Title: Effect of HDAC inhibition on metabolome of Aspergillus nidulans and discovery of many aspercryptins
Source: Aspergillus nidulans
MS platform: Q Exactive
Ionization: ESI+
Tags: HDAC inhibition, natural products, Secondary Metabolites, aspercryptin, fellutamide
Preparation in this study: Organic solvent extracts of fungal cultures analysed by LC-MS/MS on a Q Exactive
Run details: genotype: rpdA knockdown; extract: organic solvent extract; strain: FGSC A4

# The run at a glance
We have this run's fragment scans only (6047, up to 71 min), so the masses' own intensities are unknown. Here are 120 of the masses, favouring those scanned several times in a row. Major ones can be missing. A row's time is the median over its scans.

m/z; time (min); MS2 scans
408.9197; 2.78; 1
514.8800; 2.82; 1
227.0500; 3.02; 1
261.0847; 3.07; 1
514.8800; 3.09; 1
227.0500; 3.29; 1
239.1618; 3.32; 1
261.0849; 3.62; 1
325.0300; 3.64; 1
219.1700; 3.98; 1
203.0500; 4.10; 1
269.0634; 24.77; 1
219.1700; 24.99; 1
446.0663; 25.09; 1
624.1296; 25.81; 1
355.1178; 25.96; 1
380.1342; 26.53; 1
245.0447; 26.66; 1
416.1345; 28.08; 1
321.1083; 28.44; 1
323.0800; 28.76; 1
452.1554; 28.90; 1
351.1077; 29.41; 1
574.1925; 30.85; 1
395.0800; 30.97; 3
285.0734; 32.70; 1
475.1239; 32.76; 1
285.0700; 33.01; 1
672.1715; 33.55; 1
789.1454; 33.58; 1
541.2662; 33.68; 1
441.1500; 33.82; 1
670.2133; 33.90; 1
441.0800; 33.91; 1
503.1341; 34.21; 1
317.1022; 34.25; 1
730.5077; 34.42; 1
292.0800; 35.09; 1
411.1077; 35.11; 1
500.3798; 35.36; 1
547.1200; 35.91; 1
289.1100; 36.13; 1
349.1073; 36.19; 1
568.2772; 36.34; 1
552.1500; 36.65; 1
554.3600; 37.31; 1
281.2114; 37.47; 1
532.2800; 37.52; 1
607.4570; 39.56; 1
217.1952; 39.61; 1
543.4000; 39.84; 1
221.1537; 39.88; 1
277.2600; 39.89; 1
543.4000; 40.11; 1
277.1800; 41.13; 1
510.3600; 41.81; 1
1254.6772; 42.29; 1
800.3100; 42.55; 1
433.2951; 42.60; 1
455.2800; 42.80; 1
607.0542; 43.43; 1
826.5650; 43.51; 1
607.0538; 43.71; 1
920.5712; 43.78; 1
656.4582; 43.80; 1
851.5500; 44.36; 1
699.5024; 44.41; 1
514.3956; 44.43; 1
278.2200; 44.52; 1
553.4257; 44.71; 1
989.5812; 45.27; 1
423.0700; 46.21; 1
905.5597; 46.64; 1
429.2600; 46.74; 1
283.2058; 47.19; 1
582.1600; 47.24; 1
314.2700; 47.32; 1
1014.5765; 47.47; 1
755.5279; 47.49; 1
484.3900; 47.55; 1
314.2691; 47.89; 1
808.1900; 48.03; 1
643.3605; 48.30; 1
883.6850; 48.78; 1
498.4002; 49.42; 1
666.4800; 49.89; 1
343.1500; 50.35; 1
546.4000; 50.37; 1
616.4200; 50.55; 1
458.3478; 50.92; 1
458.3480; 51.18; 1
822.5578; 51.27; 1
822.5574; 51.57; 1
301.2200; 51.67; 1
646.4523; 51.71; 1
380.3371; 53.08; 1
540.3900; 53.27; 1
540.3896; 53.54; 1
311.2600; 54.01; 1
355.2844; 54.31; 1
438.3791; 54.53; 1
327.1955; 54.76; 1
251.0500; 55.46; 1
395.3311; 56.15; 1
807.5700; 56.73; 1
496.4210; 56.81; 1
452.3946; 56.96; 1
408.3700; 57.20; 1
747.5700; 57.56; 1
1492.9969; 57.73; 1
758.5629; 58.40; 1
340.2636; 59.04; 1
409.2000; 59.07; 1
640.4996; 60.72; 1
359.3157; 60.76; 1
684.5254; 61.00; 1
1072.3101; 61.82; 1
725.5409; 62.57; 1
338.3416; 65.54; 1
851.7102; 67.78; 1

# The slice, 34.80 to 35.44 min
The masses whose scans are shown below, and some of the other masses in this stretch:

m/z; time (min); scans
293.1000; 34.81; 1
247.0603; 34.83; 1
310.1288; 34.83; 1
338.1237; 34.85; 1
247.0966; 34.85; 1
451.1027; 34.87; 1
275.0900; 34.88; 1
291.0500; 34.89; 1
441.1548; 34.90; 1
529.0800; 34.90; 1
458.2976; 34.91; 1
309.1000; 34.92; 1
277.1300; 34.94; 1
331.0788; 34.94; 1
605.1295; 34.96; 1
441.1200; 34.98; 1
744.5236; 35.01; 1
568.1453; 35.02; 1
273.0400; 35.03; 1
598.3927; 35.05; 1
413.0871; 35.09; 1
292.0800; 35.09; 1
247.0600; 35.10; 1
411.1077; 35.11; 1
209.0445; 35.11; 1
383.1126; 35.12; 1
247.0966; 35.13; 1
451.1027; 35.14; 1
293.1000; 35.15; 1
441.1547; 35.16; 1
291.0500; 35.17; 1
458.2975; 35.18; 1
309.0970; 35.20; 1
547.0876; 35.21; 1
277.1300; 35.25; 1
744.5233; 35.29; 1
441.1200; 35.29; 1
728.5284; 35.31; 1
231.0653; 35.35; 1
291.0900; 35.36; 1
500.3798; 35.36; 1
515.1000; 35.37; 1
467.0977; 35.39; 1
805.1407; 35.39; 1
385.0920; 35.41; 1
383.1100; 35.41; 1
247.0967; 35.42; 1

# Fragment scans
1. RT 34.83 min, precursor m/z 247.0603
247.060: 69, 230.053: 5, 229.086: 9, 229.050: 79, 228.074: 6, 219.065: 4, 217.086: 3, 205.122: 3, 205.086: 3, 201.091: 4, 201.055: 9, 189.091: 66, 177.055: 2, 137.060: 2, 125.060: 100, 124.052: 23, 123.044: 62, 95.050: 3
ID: Likely formula C13H10O5 ([M+H]+, ion C13H11O5+).

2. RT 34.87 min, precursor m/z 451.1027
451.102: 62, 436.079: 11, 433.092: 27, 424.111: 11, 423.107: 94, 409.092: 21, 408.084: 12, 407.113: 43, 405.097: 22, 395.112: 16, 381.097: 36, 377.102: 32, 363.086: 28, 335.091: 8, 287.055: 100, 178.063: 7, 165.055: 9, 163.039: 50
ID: Best ion formula, uncertain: C24H19O9+. This scan alone may not settle the call. Confidence 0.73.
Assigned peaks: 163.039: C9H7O3+; 165.055: C9H9O3+; 287.055: C15H11O6+; 363.086: C21H15O6+; 377.102: C22H17O6+; 381.097: C21H17O7+; 395.112: C22H19O7+; 405.097: C23H17O7+; 407.113: C23H19O7+; 408.084: C22H16O8+•; 409.092: C22H17O8+; 423.107: C23H19O8+; 433.092: C24H17O8+; 436.079: C23H16O9+•; 451.102: precursor

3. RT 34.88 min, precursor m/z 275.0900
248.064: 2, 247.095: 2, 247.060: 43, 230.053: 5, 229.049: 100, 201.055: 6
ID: Neutral losses: C2H4 to 247.060, C2H6O to 229.049.

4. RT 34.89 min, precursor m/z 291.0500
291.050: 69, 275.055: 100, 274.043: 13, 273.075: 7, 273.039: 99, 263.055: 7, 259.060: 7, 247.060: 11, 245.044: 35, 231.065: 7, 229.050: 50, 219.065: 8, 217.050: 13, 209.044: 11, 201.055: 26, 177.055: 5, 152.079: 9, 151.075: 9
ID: Likely formula C14H10O7 ([M+H]+, ion C14H11O7+).

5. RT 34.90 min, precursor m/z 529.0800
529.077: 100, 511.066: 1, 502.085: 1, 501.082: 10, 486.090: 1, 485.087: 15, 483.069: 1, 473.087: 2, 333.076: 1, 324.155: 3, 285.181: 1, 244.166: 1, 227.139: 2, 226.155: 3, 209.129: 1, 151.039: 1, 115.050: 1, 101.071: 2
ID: Small ions: 115.050 C4H7N2O2+, 101.071 C4H9N2O+.

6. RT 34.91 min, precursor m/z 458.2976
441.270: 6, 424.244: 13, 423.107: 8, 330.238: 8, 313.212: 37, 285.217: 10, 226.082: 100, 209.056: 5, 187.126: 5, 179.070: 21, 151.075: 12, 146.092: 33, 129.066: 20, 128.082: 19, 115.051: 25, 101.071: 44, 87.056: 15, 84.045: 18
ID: [M+H]+ of C21H39N5O6; a weak lead is Penicimutalide G, CCCCCCCCCC(O)CC(=O)NC(CC(N)=O)C(=O)NC(CCC(N)=O)C(N)=O or something close to it. Confidence 0.52. Likely class: Carboxylic acids and derivatives.
Structure candidates for C21H39N5O6 [M+H]+, most likely first: Penicimutalide G, CCCCCCCCCC(O)CC(=O)NC(CC(N)=O)C(=O)NC(CCC(N)=O)C(N)=O 42%; something else 58%
Assigned peaks: 84.045: C4H6NO+; 87.056: C3H7N2O+; 101.071: C4H9N2O+; 115.051: C4H7N2O2+; 128.082: C5H10N3O+; 129.066: C5H9N2O2+; 146.092: C5H12N3O2+; 151.075: C9H11O2+; 179.070: C10H11O3+; 209.056: C9H9N2O4+; 226.082: C9H12N3O4+; 313.212: C14H27N5O3+•

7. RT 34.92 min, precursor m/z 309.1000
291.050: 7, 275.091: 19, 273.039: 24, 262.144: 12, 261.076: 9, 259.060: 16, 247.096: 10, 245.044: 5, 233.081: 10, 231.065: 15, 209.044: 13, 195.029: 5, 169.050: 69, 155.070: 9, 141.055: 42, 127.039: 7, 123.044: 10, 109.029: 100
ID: Best ion formula, uncertain: C15H18ClN2O3+.

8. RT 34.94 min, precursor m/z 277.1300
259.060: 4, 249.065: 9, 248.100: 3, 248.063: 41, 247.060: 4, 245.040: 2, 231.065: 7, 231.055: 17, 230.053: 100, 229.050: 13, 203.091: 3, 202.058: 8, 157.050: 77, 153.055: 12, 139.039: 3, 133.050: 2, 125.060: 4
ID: Best ion formula, uncertain: C12H21O7+.

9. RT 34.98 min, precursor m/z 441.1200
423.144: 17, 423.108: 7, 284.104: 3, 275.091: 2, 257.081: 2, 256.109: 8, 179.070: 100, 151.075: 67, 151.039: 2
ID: Candidate ion formulas, none certain: C24H17N4O5+, score 0.43.

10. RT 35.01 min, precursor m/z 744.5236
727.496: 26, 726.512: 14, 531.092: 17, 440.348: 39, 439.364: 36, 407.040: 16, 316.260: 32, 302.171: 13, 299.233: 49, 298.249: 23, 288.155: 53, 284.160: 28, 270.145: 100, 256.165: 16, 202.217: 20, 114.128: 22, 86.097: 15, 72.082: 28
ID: Likely formula C36H69N7O9 ([M+H]+, ion C36H70N7O9+). Confidence 0.89.
Assigned peaks: 72.082: C4H10N+; 86.097: C5H12N+; 114.128: C7H16N+; 202.217: C12H28NO+; 440.348: C22H44N6O3+•; 726.512: C36H68N7O8+

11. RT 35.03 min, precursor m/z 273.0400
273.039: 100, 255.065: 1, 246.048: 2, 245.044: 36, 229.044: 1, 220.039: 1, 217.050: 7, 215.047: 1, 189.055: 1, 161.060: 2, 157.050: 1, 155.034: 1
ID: Best ion formula, uncertain: C14H9O6+. Possibly formed in the source. Confidence 0.86.
Assigned peaks: 217.050: C12H9O4+; 245.044: C13H9O5+; 273.039: precursor

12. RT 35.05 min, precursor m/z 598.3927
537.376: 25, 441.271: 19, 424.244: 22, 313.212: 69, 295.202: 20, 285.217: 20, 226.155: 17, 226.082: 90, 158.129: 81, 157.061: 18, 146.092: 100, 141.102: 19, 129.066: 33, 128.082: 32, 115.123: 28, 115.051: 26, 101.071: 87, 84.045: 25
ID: Likely formula C28H51N7O7 ([M+H]+, ion C28H52N7O7+). Confidence 0.81.
Assigned peaks: 84.045: C4H6NO+; 101.071: C4H9N2O+; 115.051: C4H7N2O2+; 115.123: C6H15N2+; 128.082: C5H10N3O+; 129.066: C5H9N2O2+; 141.102: C7H13N2O+; 146.092: C5H12N3O2+; 157.061: C6H9N2O3+; 158.129: C7H16N3O+; 226.082: C9H12N3O4+; 226.155: C11H20N3O2+; 295.202: C16H27N2O3+; 537.376: C27H49N6O5+

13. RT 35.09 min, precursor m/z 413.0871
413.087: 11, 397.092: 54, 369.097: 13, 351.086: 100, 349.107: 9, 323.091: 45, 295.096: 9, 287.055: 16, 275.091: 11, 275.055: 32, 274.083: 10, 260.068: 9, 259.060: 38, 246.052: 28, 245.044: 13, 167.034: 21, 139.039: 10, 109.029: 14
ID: The ion is C21H17O9+.

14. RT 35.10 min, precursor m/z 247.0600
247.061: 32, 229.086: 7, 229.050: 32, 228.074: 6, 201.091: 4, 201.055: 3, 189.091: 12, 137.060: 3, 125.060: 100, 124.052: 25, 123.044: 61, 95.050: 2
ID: The ion is C13H11O5+. Confidence 0.99.
Assigned peaks: 123.044: C7H7O2+; 124.052: C7H8O2+•; 229.050: C13H9O4+; 247.061: precursor

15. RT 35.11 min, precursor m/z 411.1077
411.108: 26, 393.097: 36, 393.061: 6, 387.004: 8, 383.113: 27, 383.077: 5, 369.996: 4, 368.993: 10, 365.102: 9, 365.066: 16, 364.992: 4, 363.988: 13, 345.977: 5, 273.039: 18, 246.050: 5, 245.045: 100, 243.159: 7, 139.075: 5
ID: Likely formula C22H18O8 ([M+H]+, ion C22H19O8+). Confidence 0.79.
Assigned peaks: 139.075: C8H11O2+; 245.045: C13H9O5+; 273.039: C14H9O6+; 365.066: C20H13O7+; 383.077: C20H15O8+; 383.113: C21H19O7+; 393.097: C22H17O7+; 411.108: precursor

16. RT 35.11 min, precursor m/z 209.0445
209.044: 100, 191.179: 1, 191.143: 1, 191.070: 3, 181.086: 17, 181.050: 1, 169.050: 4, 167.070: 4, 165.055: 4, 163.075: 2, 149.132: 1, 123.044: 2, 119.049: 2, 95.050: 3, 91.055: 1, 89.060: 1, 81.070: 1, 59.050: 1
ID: Neutral losses: CO2 to 165.055, C3H2O3 to 123.044. Small ions: 123.044 C7H7O2+, 95.050 C6H7O+, 91.055 C7H7+, 89.060 C4H9O2+, 81.070 C6H9+.

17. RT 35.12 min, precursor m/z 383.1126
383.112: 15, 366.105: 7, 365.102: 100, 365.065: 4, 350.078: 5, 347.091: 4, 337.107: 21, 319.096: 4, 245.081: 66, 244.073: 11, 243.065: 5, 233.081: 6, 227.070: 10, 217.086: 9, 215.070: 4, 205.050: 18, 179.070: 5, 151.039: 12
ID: Likely formula C21H18O7 ([M+H]+, ion C21H19O7+).

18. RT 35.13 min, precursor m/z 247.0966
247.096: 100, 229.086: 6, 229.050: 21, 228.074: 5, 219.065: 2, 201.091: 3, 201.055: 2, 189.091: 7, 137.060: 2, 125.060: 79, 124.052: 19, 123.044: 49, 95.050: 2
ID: Likely formula C14H14O4 ([M+H]+, ion C14H15O4+). Confidence 0.99. Likely class: Benzene and substituted derivatives.
Assigned peaks: 123.044: C7H7O2+; 124.052: C7H8O2+•; 125.060: C7H9O2+; 189.091: C12H13O2+; 229.086: C14H13O3+; 247.096: precursor

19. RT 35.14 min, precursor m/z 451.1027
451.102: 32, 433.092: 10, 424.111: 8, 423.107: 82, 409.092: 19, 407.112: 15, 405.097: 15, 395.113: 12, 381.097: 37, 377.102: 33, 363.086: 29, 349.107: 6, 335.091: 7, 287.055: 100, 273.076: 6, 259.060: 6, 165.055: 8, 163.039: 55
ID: The ion is C24H19O9+. Confidence 0.98.
Assigned peaks: 163.039: C9H7O3+; 165.055: C9H9O3+; 273.076: C15H13O5+; 363.086: C21H15O6+; 377.102: C22H17O6+; 395.113: C22H19O7+; 405.097: C23H17O7+; 407.112: C23H19O7+; 409.092: C22H17O8+; 423.107: C23H19O8+; 433.092: C24H17O8+; 451.102: precursor

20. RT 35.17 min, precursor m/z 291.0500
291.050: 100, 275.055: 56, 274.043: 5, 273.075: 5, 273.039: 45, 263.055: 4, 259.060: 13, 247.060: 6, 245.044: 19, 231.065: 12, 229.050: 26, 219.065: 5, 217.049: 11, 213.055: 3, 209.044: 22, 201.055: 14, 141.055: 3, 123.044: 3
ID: Likely formula C14H10O7 ([M+H]+, ion C14H11O7+).

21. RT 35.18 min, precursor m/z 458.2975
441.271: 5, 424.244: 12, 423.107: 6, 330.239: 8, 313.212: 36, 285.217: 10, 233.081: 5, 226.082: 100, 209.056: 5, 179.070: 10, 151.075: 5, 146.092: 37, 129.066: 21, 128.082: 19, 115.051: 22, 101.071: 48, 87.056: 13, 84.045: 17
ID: [M+H]+ of C21H39N5O6; a weak lead is Penicimutalide G, CCCCCCCCCC(O)CC(=O)NC(CC(N)=O)C(=O)NC(CCC(N)=O)C(N)=O or something close to it. Confidence 0.52. Likely class: Carboxylic acids and derivatives.
Structure candidates for C21H39N5O6 [M+H]+, most likely first: Penicimutalide G, CCCCCCCCCC(O)CC(=O)NC(CC(N)=O)C(=O)NC(CCC(N)=O)C(N)=O 42%; something else 58%
Assigned peaks: 84.045: C4H6NO+; 87.056: C3H7N2O+; 101.071: C4H9N2O+; 115.051: C4H7N2O2+; 128.082: C5H10N3O+; 129.066: C5H9N2O2+; 146.092: C5H12N3O2+; 151.075: C9H11O2+; 179.070: C10H11O3+; 209.056: C9H9N2O4+; 226.082: C9H12N3O4+; 233.081: C13H13O4+; 330.239: C16H32N3O4+

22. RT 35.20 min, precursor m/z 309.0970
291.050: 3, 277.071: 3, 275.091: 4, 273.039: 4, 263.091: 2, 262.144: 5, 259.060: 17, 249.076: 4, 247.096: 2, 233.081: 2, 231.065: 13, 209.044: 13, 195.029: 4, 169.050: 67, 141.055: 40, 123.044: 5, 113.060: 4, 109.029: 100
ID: The ion is C15H17O7+. Confidence 1.00.
Assigned peaks: 109.029: C6H5O2+; 123.044: C7H7O2+; 141.055: C7H9O3+; 169.050: C8H9O4+; 195.029: C9H7O5+; 209.044: C10H9O5+; 231.065: C13H11O4+; 249.076: C13H13O5+; 259.060: C14H11O5+

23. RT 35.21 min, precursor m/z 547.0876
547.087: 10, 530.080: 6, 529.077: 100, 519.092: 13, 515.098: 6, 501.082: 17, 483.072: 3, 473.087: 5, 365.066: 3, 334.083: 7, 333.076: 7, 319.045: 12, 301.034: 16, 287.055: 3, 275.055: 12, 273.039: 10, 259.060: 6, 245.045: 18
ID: Likely formula C28H18O12 ([M+H]+, ion C28H19O12+). Confidence 0.99.
Structure candidates for C28H18O12 [M+H]+, most likely first: Ustilaginoidin C, O=c1cc(CO)oc2cc3c(-c4c(O)cc(O)c5c(O)c6c(=O)cc(CO)oc6cc45)c(O)cc(O)c3c(O)c12 7%; Verrulactone B, COc1cc(O)c2c(=O)oc3c(-c4c(O)c(O)cc5oc(=O)c6c(O)cc(OC)cc6c45)c(O)c(O)cc3c2c1 7%; Cc1cc(O)c2c(O)c3c(O)c(O)c(=O)c(-c4c(=O)cc(O)c5c(O)c6c(O)cc(CO)oc6cc45)c3cc2o1 (in silico) 6%; something else 80%
Assigned peaks: 245.045: C13H9O5+; 259.060: C14H11O5+; 273.039: C14H9O6+; 275.055: C14H11O6+; 301.034: C15H9O7+; 319.045: C15H11O8+; 333.076: C20H13O5+; 473.087: C26H17O9+; 501.082: C27H17O10+; 519.092: C27H19O11+; 529.077: C28H17O11+; 547.087: precursor

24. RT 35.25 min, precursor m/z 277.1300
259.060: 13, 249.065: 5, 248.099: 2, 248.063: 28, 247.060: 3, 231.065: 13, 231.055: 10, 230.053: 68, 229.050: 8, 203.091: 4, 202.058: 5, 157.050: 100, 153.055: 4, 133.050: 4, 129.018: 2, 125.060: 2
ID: [M+H]+ of C12H20O7; a weak lead is Triethyl citrate, CCOC(=O)CC(O)(CC(=O)OCC)C(=O)OCC or something close to it.

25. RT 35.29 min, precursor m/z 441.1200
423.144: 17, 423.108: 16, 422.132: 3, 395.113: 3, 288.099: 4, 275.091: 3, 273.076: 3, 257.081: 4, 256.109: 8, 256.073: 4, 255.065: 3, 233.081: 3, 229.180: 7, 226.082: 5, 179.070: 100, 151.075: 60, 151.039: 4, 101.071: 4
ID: Candidate ion formulas, none certain: C24H17N4O5+, score 0.53.

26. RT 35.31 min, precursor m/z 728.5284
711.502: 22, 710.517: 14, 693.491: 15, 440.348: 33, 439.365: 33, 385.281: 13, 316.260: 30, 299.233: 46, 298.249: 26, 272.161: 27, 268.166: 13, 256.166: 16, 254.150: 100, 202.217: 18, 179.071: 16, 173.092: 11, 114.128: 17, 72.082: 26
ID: Small ions: 173.092 C7H13N2O3+, 114.128 C7H16N+, 72.082 C4H10N+.

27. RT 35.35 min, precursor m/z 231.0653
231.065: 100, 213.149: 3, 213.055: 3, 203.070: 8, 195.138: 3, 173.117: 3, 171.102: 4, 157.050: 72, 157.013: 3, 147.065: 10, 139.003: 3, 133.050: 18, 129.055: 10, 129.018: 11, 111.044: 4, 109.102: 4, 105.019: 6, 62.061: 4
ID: The ion is best explained as C13H11O4+.
Assigned peaks: 105.019: C3H5O4+; 111.044: C6H7O2+; 129.018: C5H5O4+; 203.070: C12H11O3+; 231.065: precursor

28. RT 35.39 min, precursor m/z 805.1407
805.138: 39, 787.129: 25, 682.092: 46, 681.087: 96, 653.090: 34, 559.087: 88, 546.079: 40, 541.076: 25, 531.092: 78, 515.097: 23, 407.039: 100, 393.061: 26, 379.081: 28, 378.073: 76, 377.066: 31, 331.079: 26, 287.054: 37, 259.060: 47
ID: No annotation.

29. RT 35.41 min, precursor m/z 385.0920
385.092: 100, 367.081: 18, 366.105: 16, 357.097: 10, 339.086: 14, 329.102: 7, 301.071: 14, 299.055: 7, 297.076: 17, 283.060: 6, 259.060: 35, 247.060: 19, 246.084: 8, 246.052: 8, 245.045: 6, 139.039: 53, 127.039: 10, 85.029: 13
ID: The ion is C20H17O8+. This scan alone may not settle the call. Confidence 0.95.
Assigned peaks: 85.029: C4H5O2+; 127.039: C6H7O3+; 139.039: C7H7O3+; 245.045: C13H9O5+; 246.052: C13H10O5+•; 247.060: C13H11O5+; 259.060: C14H11O5+; 283.060: C16H11O5+; 297.076: C17H13O5+; 299.055: C16H11O6+; 301.071: C16H13O6+; 329.102: C18H17O6+; 339.086: C19H15O6+; 357.097: C19H17O7+; 367.081: C20H15O7+; 385.092: precursor

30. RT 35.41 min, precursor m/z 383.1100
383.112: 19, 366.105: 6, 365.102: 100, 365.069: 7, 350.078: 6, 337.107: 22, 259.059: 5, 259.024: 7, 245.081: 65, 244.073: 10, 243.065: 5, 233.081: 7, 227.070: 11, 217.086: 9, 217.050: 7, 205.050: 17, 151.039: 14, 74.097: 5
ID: Candidate ion formulas, none certain: C19H20NaO7+, score 0.84. If right, neutral C19H20O7, [M+Na]+. If C19H20NaO7+: assigned product ions: 365.102 C19H18NaO6+, 337.107 C18H18NaO5+, 259.059 C12H12NaO5+, 259.024 C13H7O6+, 245.081 C14H13O4+, 243.065 C14H11O4+, 233.081 C13H13O4+, 227.070 C14H11O3+, 217.086 C13H13O3+, 217.050 C12H9O4+, 205.050 C11H9O4+, 151.039 C8H7O3+.

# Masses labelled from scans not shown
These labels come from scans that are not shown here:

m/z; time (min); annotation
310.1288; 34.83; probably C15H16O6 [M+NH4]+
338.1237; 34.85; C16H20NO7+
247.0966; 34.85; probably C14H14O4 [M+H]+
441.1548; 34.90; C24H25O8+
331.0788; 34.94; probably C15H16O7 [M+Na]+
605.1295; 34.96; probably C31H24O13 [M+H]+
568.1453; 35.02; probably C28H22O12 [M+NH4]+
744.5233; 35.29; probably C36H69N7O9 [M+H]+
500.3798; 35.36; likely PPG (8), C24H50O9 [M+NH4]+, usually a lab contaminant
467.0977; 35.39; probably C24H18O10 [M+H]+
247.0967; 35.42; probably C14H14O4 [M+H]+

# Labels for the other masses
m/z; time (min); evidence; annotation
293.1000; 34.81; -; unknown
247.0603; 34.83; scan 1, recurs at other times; probably C13H10O5 [M+H]+ (perhaps background, or a peak's tail)
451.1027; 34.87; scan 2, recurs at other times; tentatively C24H19O9+ (perhaps background, or a peak's tail)
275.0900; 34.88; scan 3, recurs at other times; unknown (perhaps background, or a peak's tail)
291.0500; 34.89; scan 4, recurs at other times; probably C14H10O7 [M+H]+ (perhaps background, or a peak's tail)
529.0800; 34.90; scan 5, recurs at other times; unknown (perhaps background, or a peak's tail)
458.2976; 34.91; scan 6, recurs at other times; tentatively Penicimutalide G or an isomer, C21H39N5O6 [M+H]+ (perhaps background, or a peak's tail)
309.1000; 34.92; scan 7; tentatively C15H18ClN2O3+
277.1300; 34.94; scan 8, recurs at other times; tentatively C12H21O7+ (perhaps background, or a peak's tail)
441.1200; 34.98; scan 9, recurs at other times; unknown (perhaps background, or a peak's tail)
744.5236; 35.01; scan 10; probably C36H69N7O9 [M+H]+
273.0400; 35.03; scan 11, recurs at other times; tentatively C14H9O6+ (perhaps background, or a peak's tail)
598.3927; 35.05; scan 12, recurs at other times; probably C28H51N7O7 [M+H]+ (perhaps background, or a peak's tail)
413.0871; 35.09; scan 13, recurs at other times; probably C21H17O9+ (perhaps background, or a peak's tail)
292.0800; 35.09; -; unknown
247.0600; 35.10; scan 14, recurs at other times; C13H11O5+ (perhaps background, or a peak's tail)
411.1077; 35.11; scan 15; probably C22H18O8 [M+H]+
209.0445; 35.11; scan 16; unknown
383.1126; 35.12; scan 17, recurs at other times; probably C21H18O7 [M+H]+ (perhaps background, or a peak's tail)
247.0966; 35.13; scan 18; probably C14H14O4 [M+H]+
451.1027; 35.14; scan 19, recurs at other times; C24H19O9+ (perhaps background, or a peak's tail)
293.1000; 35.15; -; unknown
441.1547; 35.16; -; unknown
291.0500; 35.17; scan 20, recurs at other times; probably C14H10O7 [M+H]+ (perhaps background, or a peak's tail)
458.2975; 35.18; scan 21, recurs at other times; tentatively Penicimutalide G or an isomer, C21H39N5O6 [M+H]+ (perhaps background, or a peak's tail)
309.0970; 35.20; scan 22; C15H17O7+
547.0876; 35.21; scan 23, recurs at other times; probably C28H18O12 [M+H]+ (perhaps background, or a peak's tail)
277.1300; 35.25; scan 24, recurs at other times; tentatively Triethyl citrate or an isomer, C12H20O7 [M+H]+, usually a lab contaminant (perhaps background, or a peak's tail)
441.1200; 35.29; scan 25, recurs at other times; unknown (perhaps background, or a peak's tail)
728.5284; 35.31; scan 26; unknown
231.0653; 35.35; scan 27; C13H11O4+
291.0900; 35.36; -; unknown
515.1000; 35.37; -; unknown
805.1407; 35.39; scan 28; unknown
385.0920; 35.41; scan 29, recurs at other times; probably C20H17O8+ (perhaps background, or a peak's tail)
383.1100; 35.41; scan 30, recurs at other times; unknown (perhaps background, or a peak's tail)